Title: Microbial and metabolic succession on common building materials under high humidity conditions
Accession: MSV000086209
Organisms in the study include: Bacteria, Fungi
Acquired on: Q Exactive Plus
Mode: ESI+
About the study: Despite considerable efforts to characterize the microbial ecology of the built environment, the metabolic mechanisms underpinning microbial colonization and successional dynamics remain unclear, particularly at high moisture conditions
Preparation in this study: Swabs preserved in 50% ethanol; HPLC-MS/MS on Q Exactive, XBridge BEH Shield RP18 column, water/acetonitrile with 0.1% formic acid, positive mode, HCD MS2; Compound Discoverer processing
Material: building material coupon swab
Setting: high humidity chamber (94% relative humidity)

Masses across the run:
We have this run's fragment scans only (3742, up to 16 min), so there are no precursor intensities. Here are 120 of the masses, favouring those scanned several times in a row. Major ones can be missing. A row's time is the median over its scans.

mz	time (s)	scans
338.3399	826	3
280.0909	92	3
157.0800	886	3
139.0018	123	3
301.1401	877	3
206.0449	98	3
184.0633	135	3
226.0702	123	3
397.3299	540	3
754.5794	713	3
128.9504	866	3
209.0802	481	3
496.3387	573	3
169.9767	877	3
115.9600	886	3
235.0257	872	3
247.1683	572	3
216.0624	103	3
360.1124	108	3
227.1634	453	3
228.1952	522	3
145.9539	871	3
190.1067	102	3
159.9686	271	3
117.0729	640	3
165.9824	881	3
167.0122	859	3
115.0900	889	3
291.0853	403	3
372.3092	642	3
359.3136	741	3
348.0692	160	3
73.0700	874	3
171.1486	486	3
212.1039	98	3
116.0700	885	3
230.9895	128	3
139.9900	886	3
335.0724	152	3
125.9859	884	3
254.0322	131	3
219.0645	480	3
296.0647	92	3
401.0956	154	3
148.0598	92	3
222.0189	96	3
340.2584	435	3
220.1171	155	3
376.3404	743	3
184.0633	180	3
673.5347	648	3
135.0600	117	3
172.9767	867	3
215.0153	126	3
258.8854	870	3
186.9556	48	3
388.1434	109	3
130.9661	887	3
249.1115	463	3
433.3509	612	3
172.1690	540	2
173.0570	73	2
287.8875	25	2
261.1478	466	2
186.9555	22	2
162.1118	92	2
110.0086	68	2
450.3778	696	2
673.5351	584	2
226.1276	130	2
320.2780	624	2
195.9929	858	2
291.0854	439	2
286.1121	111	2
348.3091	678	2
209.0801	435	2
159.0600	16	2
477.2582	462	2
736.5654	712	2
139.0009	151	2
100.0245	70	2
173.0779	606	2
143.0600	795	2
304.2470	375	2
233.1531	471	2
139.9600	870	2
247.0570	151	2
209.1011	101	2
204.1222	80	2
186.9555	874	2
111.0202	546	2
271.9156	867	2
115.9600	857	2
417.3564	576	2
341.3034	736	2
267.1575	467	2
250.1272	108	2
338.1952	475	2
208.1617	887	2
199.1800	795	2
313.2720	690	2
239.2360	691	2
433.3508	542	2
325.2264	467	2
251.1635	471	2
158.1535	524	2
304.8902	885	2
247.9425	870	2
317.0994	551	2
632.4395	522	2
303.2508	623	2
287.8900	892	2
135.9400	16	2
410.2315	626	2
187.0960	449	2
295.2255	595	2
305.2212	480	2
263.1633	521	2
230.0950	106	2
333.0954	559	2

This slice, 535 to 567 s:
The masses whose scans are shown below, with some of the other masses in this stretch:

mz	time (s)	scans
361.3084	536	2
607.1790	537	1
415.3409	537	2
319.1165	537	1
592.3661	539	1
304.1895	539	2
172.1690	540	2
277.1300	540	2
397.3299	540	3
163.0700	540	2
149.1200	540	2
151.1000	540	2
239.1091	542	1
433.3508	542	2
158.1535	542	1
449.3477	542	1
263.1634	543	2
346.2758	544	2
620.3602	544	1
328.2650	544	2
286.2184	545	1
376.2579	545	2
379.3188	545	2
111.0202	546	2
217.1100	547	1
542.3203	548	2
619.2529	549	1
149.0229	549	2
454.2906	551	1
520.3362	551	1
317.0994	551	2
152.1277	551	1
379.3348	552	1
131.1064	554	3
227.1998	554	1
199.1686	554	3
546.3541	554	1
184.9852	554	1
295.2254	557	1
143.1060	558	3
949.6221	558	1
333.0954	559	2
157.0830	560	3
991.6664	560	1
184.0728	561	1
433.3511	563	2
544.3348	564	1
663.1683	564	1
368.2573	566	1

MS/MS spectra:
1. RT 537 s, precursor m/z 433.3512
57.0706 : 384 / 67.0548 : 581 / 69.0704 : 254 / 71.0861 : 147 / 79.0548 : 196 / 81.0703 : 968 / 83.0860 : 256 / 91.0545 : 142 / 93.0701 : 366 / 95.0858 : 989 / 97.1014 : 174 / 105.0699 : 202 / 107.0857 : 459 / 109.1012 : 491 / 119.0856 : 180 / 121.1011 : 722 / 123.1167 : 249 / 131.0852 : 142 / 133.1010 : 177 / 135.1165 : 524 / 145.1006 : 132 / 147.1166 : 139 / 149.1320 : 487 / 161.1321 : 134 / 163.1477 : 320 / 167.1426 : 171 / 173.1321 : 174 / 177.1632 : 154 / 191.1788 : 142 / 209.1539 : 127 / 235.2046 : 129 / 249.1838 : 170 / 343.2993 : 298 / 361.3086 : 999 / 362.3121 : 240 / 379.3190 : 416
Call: Ion C24H49O6+, likely [M+H]+ of C24H48O6; structure open.
Possible structures for C24H48O6 [M+H]+ (probability): CCCCCCCC(O)C(O)CCC(O)C(O)CCCCCCCCCCC(=O)O (in silico), p=0.06; Tetrasclerol F, CCCCCCCCCC(O)C(O)CCC(O)C(O)CCCCCCCCC(=O)O, p=0.04; not listed, p=0.90
Peak assignments: 57.0706 = C4H9+; 67.0548 = C5H7+; 69.0704 = C5H9+; 71.0861 = C5H11+; 79.0548 = C6H7+; 81.0703 = C6H9+; 83.0860 = C6H11+; 91.0545 = C7H7+; 93.0701 = C7H9+; 95.0858 = C7H11+; 97.1014 = C7H13+; 105.0699 = C8H9+; 107.0857 = C8H11+; 109.1012 = C8H13+; 119.0856 = C9H11+; 121.1011 = C9H13+; 123.1167 = C9H15+; 131.0852 = C10H11+; 133.1010 = C10H13+; 135.1165 = C10H15+; 145.1006 = C11H13+; 147.1166 = C11H15+; 149.1320 = C11H17+; 161.1321 = C12H17+; 163.1477 = C12H19+; 167.1426 = C11H19O+; 173.1321 = C13H17+; 177.1632 = C13H21+; 191.1788 = C14H23+; 209.1539 = C13H21O2+; 235.2046 = C16H27O+; 343.2993 = C24H39O+; 361.3086 = C24H41O2+; 379.3190 = C24H43O3+ loss of 3 H2O

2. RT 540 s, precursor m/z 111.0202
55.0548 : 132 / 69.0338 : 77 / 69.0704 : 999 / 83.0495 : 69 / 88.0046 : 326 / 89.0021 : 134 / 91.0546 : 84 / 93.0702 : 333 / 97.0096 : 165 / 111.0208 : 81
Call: Ion formula probably C4H8KO+. This ion alone may not settle the call. Some main peaks are unassigned, so the spectrum may be mixed.

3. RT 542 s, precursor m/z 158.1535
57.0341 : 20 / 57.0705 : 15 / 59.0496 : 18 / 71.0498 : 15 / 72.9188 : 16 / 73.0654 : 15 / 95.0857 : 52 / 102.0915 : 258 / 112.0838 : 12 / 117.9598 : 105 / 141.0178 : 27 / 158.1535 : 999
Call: Ion C9H20NO+, likely [M+H]+ of C9H19NO; structure open.
Possible structures for C9H19NO [M+H]+ (probability): N,N-dibutylformamide, CCCCN(C=O)CCCC, p=0.49; not listed, p=0.51
Peak assignments: 57.0341 = C3H5O+; 57.0705 = C4H9+; 59.0496 = C3H7O+ loss of C6H13N; 71.0498 = C4H7O+ loss of C5H13N; 73.0654 = C4H9O+ loss of C5H11N; 95.0857 = C7H11+; 102.0915 = C5H12NO+ loss of C4H8; 158.1535 = C9H20NO+ precursor

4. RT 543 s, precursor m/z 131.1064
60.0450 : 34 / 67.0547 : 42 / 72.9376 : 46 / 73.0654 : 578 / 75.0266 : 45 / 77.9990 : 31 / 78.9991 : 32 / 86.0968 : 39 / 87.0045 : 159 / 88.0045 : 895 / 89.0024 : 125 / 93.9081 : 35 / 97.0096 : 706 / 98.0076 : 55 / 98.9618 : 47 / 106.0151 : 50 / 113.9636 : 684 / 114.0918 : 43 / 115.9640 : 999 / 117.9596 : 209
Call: Ion C7H15O2+, likely [M+H]+ of C7H14O2; structure open. Some main peaks are unassigned, so the spectrum may be mixed.

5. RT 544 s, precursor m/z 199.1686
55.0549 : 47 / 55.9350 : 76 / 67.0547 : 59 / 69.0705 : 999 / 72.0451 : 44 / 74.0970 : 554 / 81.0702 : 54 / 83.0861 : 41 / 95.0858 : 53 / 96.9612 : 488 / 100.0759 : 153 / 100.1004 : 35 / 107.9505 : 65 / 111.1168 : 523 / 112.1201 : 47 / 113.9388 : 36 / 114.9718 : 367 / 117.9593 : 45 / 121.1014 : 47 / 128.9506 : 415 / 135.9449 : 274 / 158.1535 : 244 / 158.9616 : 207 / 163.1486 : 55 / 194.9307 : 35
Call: Composition C12H23O2+; not identified further. A better scan would help confirm this. Some main peaks are unassigned, so the spectrum may be mixed.

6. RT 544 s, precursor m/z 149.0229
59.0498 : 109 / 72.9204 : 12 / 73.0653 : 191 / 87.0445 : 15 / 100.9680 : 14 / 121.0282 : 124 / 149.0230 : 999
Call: Composition C8H5O3+; not identified further.

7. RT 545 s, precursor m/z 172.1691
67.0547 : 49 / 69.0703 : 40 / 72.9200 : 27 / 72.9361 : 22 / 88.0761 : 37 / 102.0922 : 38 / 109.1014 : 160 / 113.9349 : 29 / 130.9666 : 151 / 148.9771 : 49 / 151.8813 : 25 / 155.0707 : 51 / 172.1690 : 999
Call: Ion C10H22NO+, likely [M+H]+ of C10H21NO; structure open.

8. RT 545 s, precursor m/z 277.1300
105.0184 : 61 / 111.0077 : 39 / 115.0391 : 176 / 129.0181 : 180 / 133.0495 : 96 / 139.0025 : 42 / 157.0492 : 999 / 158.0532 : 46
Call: Ion C16H18N2NaO+, likely [M+Na]+ of C16H18N2O; structure open. Likely class: Benzene and substituted derivatives. This ion alone may not settle the call.
Peak assignments: 115.0391 = C6H6NNa+•; 129.0181 = C6H4NNaO+•; 157.0492 = C8H8NNaO+•

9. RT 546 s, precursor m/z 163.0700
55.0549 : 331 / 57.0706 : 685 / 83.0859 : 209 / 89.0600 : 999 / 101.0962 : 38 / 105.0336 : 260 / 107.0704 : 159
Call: Small ions: 107.0704 C4H11O3+, 89.0600 C4H9O2+. Ranked ion formulas (unconfirmed): C5H11N2O4+, score 0.38. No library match.

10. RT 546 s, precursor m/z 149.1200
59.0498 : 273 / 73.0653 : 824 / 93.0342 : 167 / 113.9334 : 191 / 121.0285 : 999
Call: Formula: undetermined. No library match.

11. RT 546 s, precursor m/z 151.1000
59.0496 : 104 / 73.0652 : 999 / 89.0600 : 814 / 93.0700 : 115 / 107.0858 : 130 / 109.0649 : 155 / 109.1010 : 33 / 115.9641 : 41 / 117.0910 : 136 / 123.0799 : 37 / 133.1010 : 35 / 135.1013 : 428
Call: Small ions: 109.0649 C7H9O+, 107.0858 C8H11+, 93.0700 C7H9+. Formula: undetermined. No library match.

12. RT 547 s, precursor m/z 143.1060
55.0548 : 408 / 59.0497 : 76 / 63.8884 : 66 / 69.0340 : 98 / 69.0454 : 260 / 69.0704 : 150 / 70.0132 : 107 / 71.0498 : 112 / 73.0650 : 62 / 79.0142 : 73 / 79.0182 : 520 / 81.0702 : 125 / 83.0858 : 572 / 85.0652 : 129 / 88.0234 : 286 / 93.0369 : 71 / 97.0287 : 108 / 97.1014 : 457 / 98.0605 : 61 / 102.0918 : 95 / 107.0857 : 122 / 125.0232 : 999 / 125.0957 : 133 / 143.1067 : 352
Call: Ion C8H15O2+, likely [M+H]+ of C8H14O2; structure open.

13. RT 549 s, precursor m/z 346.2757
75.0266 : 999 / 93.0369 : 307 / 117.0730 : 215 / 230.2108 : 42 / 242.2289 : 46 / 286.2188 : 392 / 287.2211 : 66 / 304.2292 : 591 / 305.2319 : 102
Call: Precursor loses C3H6 to 304.2292. Ranked ion formulas (unconfirmed): C19H40NO2S+, score 0.15. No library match.

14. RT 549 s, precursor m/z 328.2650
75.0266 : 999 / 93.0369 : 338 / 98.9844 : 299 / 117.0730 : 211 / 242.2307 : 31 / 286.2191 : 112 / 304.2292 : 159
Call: Precursor loses C3H6 to 286.2191. Ranked ion formulas (unconfirmed): C19H38NOS+, score 0.11. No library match.

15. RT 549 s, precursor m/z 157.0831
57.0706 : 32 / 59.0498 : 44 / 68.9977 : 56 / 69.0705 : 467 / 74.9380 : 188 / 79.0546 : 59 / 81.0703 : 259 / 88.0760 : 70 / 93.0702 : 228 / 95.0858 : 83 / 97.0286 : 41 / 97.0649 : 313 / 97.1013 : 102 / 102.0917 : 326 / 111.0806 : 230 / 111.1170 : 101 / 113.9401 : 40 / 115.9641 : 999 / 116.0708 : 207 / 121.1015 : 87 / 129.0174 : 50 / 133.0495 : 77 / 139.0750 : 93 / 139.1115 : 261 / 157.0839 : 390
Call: Ion formula probably C6H14NaO3+. This ion alone may not settle the call. Some main peaks are unassigned, so the spectrum may be mixed.

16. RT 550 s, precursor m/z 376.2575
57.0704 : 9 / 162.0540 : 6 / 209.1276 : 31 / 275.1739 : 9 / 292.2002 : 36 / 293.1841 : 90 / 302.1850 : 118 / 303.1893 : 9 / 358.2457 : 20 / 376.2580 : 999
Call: [M+H]+ of C21H33N3O3, probably CC(C)(C)C(=O)Nc1cc(NC(=O)C(C)(C)C)cc(NC(=O)C(C)(C)C)c1. Likely class: Benzene and substituted derivatives.
Possible structures for C21H33N3O3 [M+H]+ (probability): CC(C)(C)C(=O)Nc1cc(NC(=O)C(C)(C)C)cc(NC(=O)C(C)(C)C)c1, p=0.76; not listed, p=0.24
Peak assignments: 57.0704 = C4H9+ (piece *C(C)(C)C); 162.0540 = C9H8NO2+; 209.1276 = C11H17N2O2+; 275.1739 = C16H23N2O2+ (piece *c1cc(NC(=O)C(C)(C)C)cc(NC(=O)C(C)(C)C)c1); 292.2002 = C16H26N3O2+ (piece *Nc1cc(NC(=O)C(C)(C)C)cc(NC(=O)C(C)(C)C)c1); 293.1841 = C16H25N2O3+ loss of C5H9N; 302.1850 = C17H24N3O2+ loss of C4H10O; 376.2580 = C21H34N3O3+ precursor

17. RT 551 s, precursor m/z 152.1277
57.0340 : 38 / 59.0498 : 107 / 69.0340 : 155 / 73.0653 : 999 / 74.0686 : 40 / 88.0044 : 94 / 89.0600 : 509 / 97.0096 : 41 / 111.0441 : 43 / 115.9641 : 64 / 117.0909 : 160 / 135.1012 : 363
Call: [M+NH4]+ of C6H14O3, probably 2-(2-Ethoxyethoxy)ethanol, CCOCCOCCO. Likely class: Organooxygen compounds.
Possible structures for C6H14O3 [M+NH4]+ (probability): 2-(2-Ethoxyethoxy)ethanol, CCOCCOCCO, p=0.78; not listed, p=0.22
Peak assignments: 59.0498 = C3H7O+; 69.0340 = C4H5O+; 73.0653 = C4H9O+ (piece *CCOCC); 89.0600 = C4H9O2+; 117.0909 = C6H13O2+ loss of H2O + NH3; 135.1012 = C6H15O3+ loss of NH3

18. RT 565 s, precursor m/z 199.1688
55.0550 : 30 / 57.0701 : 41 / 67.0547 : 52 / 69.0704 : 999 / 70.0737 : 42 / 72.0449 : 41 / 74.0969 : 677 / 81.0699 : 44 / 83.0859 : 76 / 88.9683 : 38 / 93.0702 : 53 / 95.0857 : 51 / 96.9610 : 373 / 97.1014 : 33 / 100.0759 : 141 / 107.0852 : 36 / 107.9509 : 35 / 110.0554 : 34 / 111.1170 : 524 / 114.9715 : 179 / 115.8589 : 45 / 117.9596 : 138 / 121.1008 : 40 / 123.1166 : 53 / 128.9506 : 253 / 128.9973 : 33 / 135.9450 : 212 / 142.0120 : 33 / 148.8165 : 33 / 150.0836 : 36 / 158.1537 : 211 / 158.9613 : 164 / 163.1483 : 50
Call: Composition C12H23O2+; not identified further. A better scan would help confirm this. Some main peaks are unassigned, so the spectrum may be mixed.

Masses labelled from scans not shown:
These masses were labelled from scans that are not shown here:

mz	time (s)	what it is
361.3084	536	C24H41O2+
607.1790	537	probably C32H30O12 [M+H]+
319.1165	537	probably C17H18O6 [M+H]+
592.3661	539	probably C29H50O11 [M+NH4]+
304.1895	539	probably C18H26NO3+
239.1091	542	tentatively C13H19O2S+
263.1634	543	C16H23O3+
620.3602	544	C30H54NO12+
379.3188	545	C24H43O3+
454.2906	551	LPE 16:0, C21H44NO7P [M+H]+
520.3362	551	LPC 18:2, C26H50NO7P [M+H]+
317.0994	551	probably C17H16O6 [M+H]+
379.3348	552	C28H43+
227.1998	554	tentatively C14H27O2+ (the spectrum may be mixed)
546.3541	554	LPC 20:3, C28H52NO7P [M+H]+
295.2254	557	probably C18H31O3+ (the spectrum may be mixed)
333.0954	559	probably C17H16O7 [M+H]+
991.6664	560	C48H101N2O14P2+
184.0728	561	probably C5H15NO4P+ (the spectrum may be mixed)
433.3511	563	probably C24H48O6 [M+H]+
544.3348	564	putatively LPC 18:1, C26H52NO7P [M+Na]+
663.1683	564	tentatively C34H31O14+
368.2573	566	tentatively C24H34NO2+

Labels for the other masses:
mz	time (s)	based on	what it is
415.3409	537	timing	probably [M+H-H2O]+ of the molecule that gives 433.3508 (C24H48O6)
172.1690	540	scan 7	probably C10H21NO [M+H]+
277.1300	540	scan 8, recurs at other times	probably C16H18N2O [M+Na]+ (perhaps background, or a peak's tail)
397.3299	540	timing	probably [M+H-2H2O]+ of the molecule that gives 433.3508 (C24H48O6)
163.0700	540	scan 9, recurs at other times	unknown (perhaps background, or a peak's tail)
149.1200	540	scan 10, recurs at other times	unknown (perhaps background, or a peak's tail)
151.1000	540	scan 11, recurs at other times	unknown (perhaps background, or a peak's tail)
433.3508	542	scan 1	probably C24H48O6 [M+H]+
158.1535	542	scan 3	probably C9H19NO [M+H]+
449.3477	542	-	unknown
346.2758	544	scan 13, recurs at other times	unknown (perhaps background, or a peak's tail)
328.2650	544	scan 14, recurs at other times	unknown (perhaps background, or a peak's tail)
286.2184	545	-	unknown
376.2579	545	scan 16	likely CC(C)(C)C(=O)Nc1cc(NC(=O)C(C)(C)C)cc(NC(=O)C(C)(C)C)c1, C21H33N3O3 [M+H]+, usually a lab contaminant
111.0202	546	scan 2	tentatively C4H8KO+ (the spectrum may be mixed)
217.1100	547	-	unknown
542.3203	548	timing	probably [M+Na]+ of the molecule that gives 520.3362 (LPC 18:2)
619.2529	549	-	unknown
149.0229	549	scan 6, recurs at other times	probably C8H5O3+ (perhaps background, or a peak's tail)
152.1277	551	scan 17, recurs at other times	likely 2-(2-Ethoxyethoxy)ethanol, C6H14O3 [M+NH4]+, usually a lab contaminant (perhaps background, or a peak's tail)
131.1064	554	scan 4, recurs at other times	probably C7H14O2 [M+H]+ (the spectrum may be mixed) (perhaps background, or a peak's tail)
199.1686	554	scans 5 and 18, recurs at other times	probably C12H23O2+ (the spectrum may be mixed) (perhaps background, or a peak's tail)
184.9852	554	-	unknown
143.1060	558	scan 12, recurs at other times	probably C8H14O2 [M+H]+ (perhaps background, or a peak's tail)
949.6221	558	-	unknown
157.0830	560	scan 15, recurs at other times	tentatively C6H14NaO3+ (the spectrum may be mixed) (perhaps background, or a peak's tail)

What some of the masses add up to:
- At 542 s, 3 masses probably come from one molecule, C24H48O6: 433.3508 [M+H]+, 415.3409 [M+H-H2O]+ and 397.3299 [M+H-2H2O]+.
- At 551 s, 2 masses probably come from one molecule, LPC 18:2 (C26H50NO7P): 520.3362 [M+H]+ and 542.3203 [M+Na]+.